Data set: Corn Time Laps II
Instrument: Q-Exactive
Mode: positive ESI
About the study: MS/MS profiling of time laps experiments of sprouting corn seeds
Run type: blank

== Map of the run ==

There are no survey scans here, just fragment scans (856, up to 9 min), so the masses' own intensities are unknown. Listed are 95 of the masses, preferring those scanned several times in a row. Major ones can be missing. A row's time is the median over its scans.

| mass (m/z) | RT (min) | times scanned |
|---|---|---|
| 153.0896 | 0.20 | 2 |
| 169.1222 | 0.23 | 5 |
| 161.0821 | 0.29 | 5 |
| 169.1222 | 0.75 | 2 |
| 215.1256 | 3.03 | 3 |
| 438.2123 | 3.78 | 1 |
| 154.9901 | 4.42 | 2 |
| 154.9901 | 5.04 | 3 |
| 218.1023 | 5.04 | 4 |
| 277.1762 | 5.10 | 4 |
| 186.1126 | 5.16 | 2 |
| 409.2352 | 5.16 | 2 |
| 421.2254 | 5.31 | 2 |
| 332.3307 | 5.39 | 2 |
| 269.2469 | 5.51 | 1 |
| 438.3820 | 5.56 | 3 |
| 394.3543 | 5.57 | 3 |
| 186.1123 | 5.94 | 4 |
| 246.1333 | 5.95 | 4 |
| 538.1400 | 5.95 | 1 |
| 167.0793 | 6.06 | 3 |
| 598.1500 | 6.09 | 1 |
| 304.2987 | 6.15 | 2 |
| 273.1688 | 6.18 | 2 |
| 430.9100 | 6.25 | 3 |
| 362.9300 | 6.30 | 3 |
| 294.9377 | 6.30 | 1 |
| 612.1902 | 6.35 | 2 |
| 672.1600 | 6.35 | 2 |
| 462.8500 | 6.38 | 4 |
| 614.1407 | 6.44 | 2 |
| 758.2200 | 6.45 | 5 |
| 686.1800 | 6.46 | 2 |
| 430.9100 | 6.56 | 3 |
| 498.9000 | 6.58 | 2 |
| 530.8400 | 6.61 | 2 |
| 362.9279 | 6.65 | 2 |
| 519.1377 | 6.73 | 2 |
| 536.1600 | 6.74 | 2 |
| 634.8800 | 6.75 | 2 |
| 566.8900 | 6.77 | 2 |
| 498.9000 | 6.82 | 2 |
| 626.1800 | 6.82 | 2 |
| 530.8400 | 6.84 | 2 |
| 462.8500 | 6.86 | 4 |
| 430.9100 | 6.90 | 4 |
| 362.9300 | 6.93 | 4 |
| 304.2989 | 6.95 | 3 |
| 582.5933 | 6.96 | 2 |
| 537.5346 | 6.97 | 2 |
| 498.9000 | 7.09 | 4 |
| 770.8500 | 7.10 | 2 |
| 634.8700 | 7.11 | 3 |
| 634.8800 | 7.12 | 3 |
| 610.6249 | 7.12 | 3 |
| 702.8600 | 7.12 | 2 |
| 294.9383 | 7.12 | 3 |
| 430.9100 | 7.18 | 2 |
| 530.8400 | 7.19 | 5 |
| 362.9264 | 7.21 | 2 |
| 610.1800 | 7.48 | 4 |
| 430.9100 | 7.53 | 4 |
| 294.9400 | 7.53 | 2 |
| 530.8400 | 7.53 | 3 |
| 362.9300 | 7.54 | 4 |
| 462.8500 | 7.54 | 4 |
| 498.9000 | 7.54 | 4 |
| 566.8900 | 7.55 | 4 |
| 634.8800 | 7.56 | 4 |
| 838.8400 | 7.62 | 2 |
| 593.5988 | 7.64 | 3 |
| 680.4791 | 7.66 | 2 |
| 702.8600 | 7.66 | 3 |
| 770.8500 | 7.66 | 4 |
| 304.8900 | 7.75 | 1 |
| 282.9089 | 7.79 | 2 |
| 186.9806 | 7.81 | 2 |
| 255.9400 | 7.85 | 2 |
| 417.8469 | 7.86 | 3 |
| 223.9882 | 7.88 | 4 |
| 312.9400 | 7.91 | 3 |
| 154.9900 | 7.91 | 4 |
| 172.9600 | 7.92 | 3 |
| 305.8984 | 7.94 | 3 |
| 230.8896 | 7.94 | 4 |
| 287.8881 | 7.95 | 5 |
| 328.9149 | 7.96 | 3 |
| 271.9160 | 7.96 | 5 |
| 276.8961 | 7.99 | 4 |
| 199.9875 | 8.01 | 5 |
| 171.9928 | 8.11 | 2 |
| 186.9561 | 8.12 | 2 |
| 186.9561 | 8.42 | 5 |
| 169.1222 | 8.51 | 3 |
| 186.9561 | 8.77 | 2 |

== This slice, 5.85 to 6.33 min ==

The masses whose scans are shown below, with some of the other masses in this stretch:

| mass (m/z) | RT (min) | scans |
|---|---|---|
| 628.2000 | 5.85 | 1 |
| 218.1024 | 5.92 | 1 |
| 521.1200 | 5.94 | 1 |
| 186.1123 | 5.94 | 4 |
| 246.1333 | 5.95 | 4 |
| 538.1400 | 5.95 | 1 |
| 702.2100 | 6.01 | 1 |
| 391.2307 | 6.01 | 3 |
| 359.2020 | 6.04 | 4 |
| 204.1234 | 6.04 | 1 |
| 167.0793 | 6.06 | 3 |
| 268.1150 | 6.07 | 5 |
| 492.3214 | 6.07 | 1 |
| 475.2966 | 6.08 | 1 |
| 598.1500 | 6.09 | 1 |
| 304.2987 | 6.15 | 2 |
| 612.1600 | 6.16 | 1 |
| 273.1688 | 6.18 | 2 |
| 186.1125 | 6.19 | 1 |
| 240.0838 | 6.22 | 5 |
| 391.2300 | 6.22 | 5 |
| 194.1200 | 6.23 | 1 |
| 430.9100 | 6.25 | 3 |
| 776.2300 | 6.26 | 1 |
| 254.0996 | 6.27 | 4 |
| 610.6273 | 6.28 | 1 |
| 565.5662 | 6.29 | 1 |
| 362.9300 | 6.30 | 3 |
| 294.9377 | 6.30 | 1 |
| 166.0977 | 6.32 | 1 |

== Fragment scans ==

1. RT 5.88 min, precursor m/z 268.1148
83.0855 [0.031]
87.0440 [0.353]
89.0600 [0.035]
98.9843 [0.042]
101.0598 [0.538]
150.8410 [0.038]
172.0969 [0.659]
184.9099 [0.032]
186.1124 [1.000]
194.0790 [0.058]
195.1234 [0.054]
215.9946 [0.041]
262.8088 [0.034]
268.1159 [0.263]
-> Likely formula C11H19NO5 ([M+Na]+, ion C11H19NNaO5+). Likely class: Carboxylic acids and derivatives. This ion alone may not settle the call.
Peak assignments: 87.0440 C4H7O2+ loss of C7H12NNaO3 | 101.0598 C5H9O2+ loss of C6H10NNaO3 | 172.0969 C8H14NO3+ loss of C3H5NaO2 | 186.1124 C9H16NO3+ loss of C2H3NaO2 | 194.0790 C8H13NNaO3+ loss of C3H6O2 | 268.1159 C11H19NNaO5+ (precursor)

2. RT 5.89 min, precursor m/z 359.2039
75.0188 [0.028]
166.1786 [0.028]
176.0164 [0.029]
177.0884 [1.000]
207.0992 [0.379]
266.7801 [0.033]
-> Unknown.

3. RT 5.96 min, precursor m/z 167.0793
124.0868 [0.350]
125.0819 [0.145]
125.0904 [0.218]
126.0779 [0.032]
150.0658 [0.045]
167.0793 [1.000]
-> No annotation.

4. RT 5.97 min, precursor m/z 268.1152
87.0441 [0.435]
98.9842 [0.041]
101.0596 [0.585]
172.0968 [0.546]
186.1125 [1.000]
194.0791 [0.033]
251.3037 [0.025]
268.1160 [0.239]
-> Likely formula C11H19NO5 ([M+Na]+, ion C11H19NNaO5+). Likely class: Carboxylic acids and derivatives. This ion alone may not settle the call.
Peak assignments: 87.0441 C4H7O2+ loss of C7H12NNaO3 | 101.0596 C5H9O2+ loss of C6H10NNaO3 | 172.0968 C8H14NO3+ loss of C3H5NaO2 | 186.1125 C9H16NO3+ loss of C2H3NaO2 | 268.1160 C11H19NNaO5+ (precursor)

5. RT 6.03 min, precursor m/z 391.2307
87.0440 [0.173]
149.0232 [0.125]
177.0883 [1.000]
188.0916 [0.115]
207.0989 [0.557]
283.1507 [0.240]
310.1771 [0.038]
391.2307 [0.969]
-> Tentatively Hexa(methoxymethyl)melamine, COCN(COC)c1nc(N(COC)COC)nc(N(COC)COC)n1 (C15H30N6O6, [M+H]+). Likely class: Organonitrogen compounds.
Chance of each structure for C15H30N6O6 [M+H]+: 0.51 Hexa(methoxymethyl)melamine, COCN(COC)c1nc(N(COC)COC)nc(N(COC)COC)n1 | 0.49 other
Peak assignments: 87.0440 C4H7O2+ | 149.0232 C8H5O3+ | 177.0883 C7H9N6+ | 188.0916 C8H14NO4+ | 207.0989 C8H11N6O+ | 391.2307 C15H31N6O6+ (precursor)

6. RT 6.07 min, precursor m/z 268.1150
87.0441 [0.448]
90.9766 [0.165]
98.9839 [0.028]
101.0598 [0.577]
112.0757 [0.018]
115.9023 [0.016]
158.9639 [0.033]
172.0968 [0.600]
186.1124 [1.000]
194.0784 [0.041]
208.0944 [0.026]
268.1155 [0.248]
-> Likely formula C11H19NO5 ([M+Na]+, ion C11H19NNaO5+). Likely class: Carboxylic acids and derivatives. This ion alone may not settle the call.
Peak assignments: 87.0441 C4H7O2+ loss of C7H12NNaO3 | 101.0598 C5H9O2+ loss of C6H10NNaO3 | 172.0968 C8H14NO3+ loss of C3H5NaO2 | 186.1124 C9H16NO3+ loss of C2H3NaO2 | 194.0784 C8H13NNaO3+ loss of C3H6O2 | 268.1155 C11H19NNaO5+ (precursor)

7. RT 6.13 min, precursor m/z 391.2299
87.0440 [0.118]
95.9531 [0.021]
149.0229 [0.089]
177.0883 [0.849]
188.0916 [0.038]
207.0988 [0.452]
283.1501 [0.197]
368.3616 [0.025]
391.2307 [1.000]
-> Tentatively Hexa(methoxymethyl)melamine, COCN(COC)c1nc(N(COC)COC)nc(N(COC)COC)n1 (C15H30N6O6, [M+H]+). Likely class: Organonitrogen compounds.
Chance of each structure for C15H30N6O6 [M+H]+: 0.51 Hexa(methoxymethyl)melamine, COCN(COC)c1nc(N(COC)COC)nc(N(COC)COC)n1 | 0.49 other
Peak assignments: 87.0440 C4H7O2+ | 149.0229 C8H5O3+ | 177.0883 C7H9N6+ | 188.0916 C8H14NO4+ | 391.2307 C15H31N6O6+ (precursor)

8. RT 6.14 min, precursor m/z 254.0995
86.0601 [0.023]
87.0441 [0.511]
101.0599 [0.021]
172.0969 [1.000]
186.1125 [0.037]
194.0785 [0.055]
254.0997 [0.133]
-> Tentatively 2-[acetyl(2-acetyloxyethyl)amino]ethyl acetate, CC(=O)OCCN(CCOC(C)=O)C(C)=O (C10H17NO5, [M+Na]+). Likely class: Carboxylic acids and derivatives.
Chance of each structure for C10H17NO5 [M+Na]+: 0.65 2-[acetyl(2-acetyloxyethyl)amino]ethyl acetate, CC(=O)OCCN(CCOC(C)=O)C(C)=O | 0.35 other
Peak assignments: 87.0441 C4H7O2+ loss of C6H10NNaO3 | 172.0969 C8H14NO3+ loss of C2H3NaO2 | 194.0785 C8H13NNaO3+ loss of C2H4O2 | 254.0997 C10H17NNaO5+ (precursor)

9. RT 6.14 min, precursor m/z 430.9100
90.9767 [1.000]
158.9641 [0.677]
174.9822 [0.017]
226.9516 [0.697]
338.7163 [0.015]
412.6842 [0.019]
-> Likely salt cluster ion.

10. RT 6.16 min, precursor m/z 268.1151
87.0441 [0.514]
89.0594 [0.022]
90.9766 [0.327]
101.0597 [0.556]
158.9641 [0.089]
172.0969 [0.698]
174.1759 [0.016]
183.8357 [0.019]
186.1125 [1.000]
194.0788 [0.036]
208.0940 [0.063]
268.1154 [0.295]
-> Likely formula C11H19NO5 ([M+Na]+, ion C11H19NNaO5+). Likely class: Carboxylic acids and derivatives. This ion alone may not settle the call.
Peak assignments: 87.0441 C4H7O2+ loss of C7H12NNaO3 | 101.0597 C5H9O2+ loss of C6H10NNaO3 | 172.0969 C8H14NO3+ loss of C3H5NaO2 | 186.1125 C9H16NO3+ loss of C2H3NaO2 | 208.0940 C9H15NNaO3+ loss of C2H4O2 | 268.1154 C11H19NNaO5+ (precursor)

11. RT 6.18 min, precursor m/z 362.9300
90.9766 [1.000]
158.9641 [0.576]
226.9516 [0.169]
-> Likely salt cluster ion.

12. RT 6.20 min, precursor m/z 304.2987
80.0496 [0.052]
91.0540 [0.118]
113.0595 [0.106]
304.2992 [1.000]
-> Composition C21H38N+; not identified further. Likely class: Benzene and substituted derivatives. A better scan would help confirm this.
Peak assignments: 80.0496 C5H6N+ | 91.0540 C7H7+ | 304.2992 C21H38N+ (precursor)

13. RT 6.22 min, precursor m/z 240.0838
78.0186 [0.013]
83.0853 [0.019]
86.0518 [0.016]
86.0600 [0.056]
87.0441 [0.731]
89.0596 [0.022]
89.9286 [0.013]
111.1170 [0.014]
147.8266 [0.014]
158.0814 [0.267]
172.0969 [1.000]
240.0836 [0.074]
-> Likely formula C9H15NO5 ([M+Na]+, ion C9H15NNaO5+). Likely class: Carboxylic acids and derivatives. This ion alone may not settle the call.
Peak assignments: 86.0600 C4H8NO+ loss of C5H7NaO4 | 87.0441 C4H7O2+ loss of C5H8NNaO3 | 158.0814 C7H12NO3+ loss of C2H3NaO2 | 172.0969 C8H14NO3+ loss of CHNaO2 | 240.0836 C9H15NNaO5+ (precursor)

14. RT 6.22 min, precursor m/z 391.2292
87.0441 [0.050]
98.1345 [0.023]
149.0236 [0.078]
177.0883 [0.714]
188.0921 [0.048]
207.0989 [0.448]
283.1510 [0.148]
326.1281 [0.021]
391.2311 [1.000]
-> [M+H]+ of C15H30N6O6, probably Hexa(methoxymethyl)melamine, COCN(COC)c1nc(N(COC)COC)nc(N(COC)COC)n1. Likely class: Organonitrogen compounds.
Chance of each structure for C15H30N6O6 [M+H]+: 0.77 Hexa(methoxymethyl)melamine, COCN(COC)c1nc(N(COC)COC)nc(N(COC)COC)n1 | 0.23 other
Peak assignments: 87.0441 C4H7O2+ | 149.0236 C8H5O3+ | 177.0883 C7H9N6+ | 207.0989 C8H11N6O+ | 391.2311 C15H31N6O6+ (precursor)

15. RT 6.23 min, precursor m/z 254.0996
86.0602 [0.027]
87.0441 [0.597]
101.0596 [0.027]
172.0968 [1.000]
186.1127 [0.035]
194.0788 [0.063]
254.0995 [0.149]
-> Tentatively 2-[acetyl(2-acetyloxyethyl)amino]ethyl acetate, CC(=O)OCCN(CCOC(C)=O)C(C)=O (C10H17NO5, [M+Na]+). Likely class: Carboxylic acids and derivatives.
Chance of each structure for C10H17NO5 [M+Na]+: 0.65 2-[acetyl(2-acetyloxyethyl)amino]ethyl acetate, CC(=O)OCCN(CCOC(C)=O)C(C)=O | 0.35 other
Peak assignments: 87.0441 C4H7O2+ loss of C6H10NNaO3 | 172.0968 C8H14NO3+ loss of C2H3NaO2 | 194.0788 C8H13NNaO3+ loss of C2H4O2 | 254.0995 C10H17NNaO5+ (precursor)

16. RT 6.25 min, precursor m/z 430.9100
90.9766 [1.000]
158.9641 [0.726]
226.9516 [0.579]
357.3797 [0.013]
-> Likely salt cluster ion.

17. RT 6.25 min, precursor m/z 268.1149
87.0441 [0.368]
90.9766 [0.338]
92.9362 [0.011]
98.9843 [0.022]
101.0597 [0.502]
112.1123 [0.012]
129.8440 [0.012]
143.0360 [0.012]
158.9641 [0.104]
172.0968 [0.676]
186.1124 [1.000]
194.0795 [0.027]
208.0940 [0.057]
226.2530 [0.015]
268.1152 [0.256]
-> Likely formula C11H19NO5 ([M+Na]+, ion C11H19NNaO5+). This ion alone may not settle the call.
Peak assignments: 87.0441 C4H7O2+ loss of C7H12NNaO3 | 101.0597 C5H9O2+ loss of C6H10NNaO3 | 172.0968 C8H14NO3+ loss of C3H5NaO2 | 186.1124 C9H16NO3+ loss of C2H3NaO2 | 208.0940 C9H15NNaO3+ loss of C2H4O2 | 268.1152 C11H19NNaO5+ (precursor)

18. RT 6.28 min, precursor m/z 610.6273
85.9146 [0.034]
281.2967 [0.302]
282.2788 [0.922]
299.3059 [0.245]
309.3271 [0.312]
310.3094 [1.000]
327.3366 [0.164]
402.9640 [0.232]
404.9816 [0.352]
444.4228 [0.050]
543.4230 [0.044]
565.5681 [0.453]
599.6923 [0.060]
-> Candidate ion formulas, none certain: C38H80N3O2+, score 0.09. Losses from the precursor: C2H7N to 565.5681.

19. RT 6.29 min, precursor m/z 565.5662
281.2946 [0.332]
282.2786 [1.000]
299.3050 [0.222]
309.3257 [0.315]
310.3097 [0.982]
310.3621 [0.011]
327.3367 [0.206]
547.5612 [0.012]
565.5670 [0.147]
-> [M+H]+ of C36H72N2O2; probably N-[2-(hexadecanoylamino)ethyl]octadecanamide, CCCCCCCCCCCCCCCCCC(=O)NCCNC(=O)CCCCCCCCCCCCCCC or a near isomer. Likely class: Fatty Acyls.
Peak assignments: 281.2946 C18H37N2+ | 282.2786 C18H36NO+ | 299.3050 C18H39N2O+ | 309.3257 C20H41N2+ | 310.3097 C20H40NO+ | 327.3367 C20H43N2O+ | 565.5670 C36H73N2O2+ (precursor)

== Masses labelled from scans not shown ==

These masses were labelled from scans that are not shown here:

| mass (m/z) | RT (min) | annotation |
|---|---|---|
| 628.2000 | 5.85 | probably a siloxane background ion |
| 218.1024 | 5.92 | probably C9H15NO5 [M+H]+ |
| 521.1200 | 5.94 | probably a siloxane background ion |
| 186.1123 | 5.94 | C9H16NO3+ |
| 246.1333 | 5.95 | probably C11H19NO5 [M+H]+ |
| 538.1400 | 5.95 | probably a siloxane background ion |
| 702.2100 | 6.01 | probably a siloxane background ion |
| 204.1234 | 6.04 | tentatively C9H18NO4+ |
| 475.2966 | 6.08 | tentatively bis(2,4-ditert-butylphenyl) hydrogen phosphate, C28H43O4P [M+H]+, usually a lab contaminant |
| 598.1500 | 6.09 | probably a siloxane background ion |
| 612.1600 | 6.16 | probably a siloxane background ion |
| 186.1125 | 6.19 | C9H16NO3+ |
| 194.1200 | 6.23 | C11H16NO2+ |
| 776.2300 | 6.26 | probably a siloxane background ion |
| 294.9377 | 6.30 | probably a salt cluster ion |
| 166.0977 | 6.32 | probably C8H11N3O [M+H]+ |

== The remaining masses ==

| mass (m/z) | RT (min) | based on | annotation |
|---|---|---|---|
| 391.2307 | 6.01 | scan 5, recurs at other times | tentatively Hexa(methoxymethyl)melamine, C15H30N6O6 [M+H]+, usually a lab contaminant (perhaps background, or a peak's tail) |
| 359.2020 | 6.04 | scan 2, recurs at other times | unlabelled (perhaps background, or a peak's tail) |
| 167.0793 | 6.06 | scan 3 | unlabelled |
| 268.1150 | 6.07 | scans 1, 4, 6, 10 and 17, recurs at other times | probably C11H19NO5 [M+Na]+ (perhaps background, or a peak's tail) |
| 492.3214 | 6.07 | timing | probably [M+NH4]+ of the molecule that gives 475.2966 (C28H43O4P), usually a lab contaminant |
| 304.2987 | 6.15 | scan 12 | probably C21H38N+ |
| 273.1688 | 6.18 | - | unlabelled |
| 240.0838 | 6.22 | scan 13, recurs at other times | probably C9H15NO5 [M+Na]+ (perhaps background, or a peak's tail) |
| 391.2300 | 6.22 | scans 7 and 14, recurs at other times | likely Hexa(methoxymethyl)melamine, C15H30N6O6 [M+H]+, usually a lab contaminant (perhaps background, or a peak's tail) |
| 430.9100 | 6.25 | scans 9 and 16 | probably a salt cluster ion |
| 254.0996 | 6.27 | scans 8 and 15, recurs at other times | tentatively 2-[acetyl(2-acetyloxyethyl)amino]ethyl acetate, C10H17NO5 [M+Na]+, usually a lab contaminant (perhaps background, or a peak's tail) |
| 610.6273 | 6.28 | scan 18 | unlabelled |
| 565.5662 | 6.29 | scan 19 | likely N-[2-(hexadecanoylamino)ethyl]octadecanamide or an isomer, C36H72N2O2 [M+H]+, usually a lab contaminant |
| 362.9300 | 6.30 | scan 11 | probably a salt cluster ion |

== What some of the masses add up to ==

- At 6.08 min, 2 masses probably come from one molecule, tentatively bis(2,4-ditert-butylphenyl) hydrogen phosphate (C28H43O4P), usually a lab contaminant: 475.2966 [M+H]+ and 492.3214 [M+NH4]+.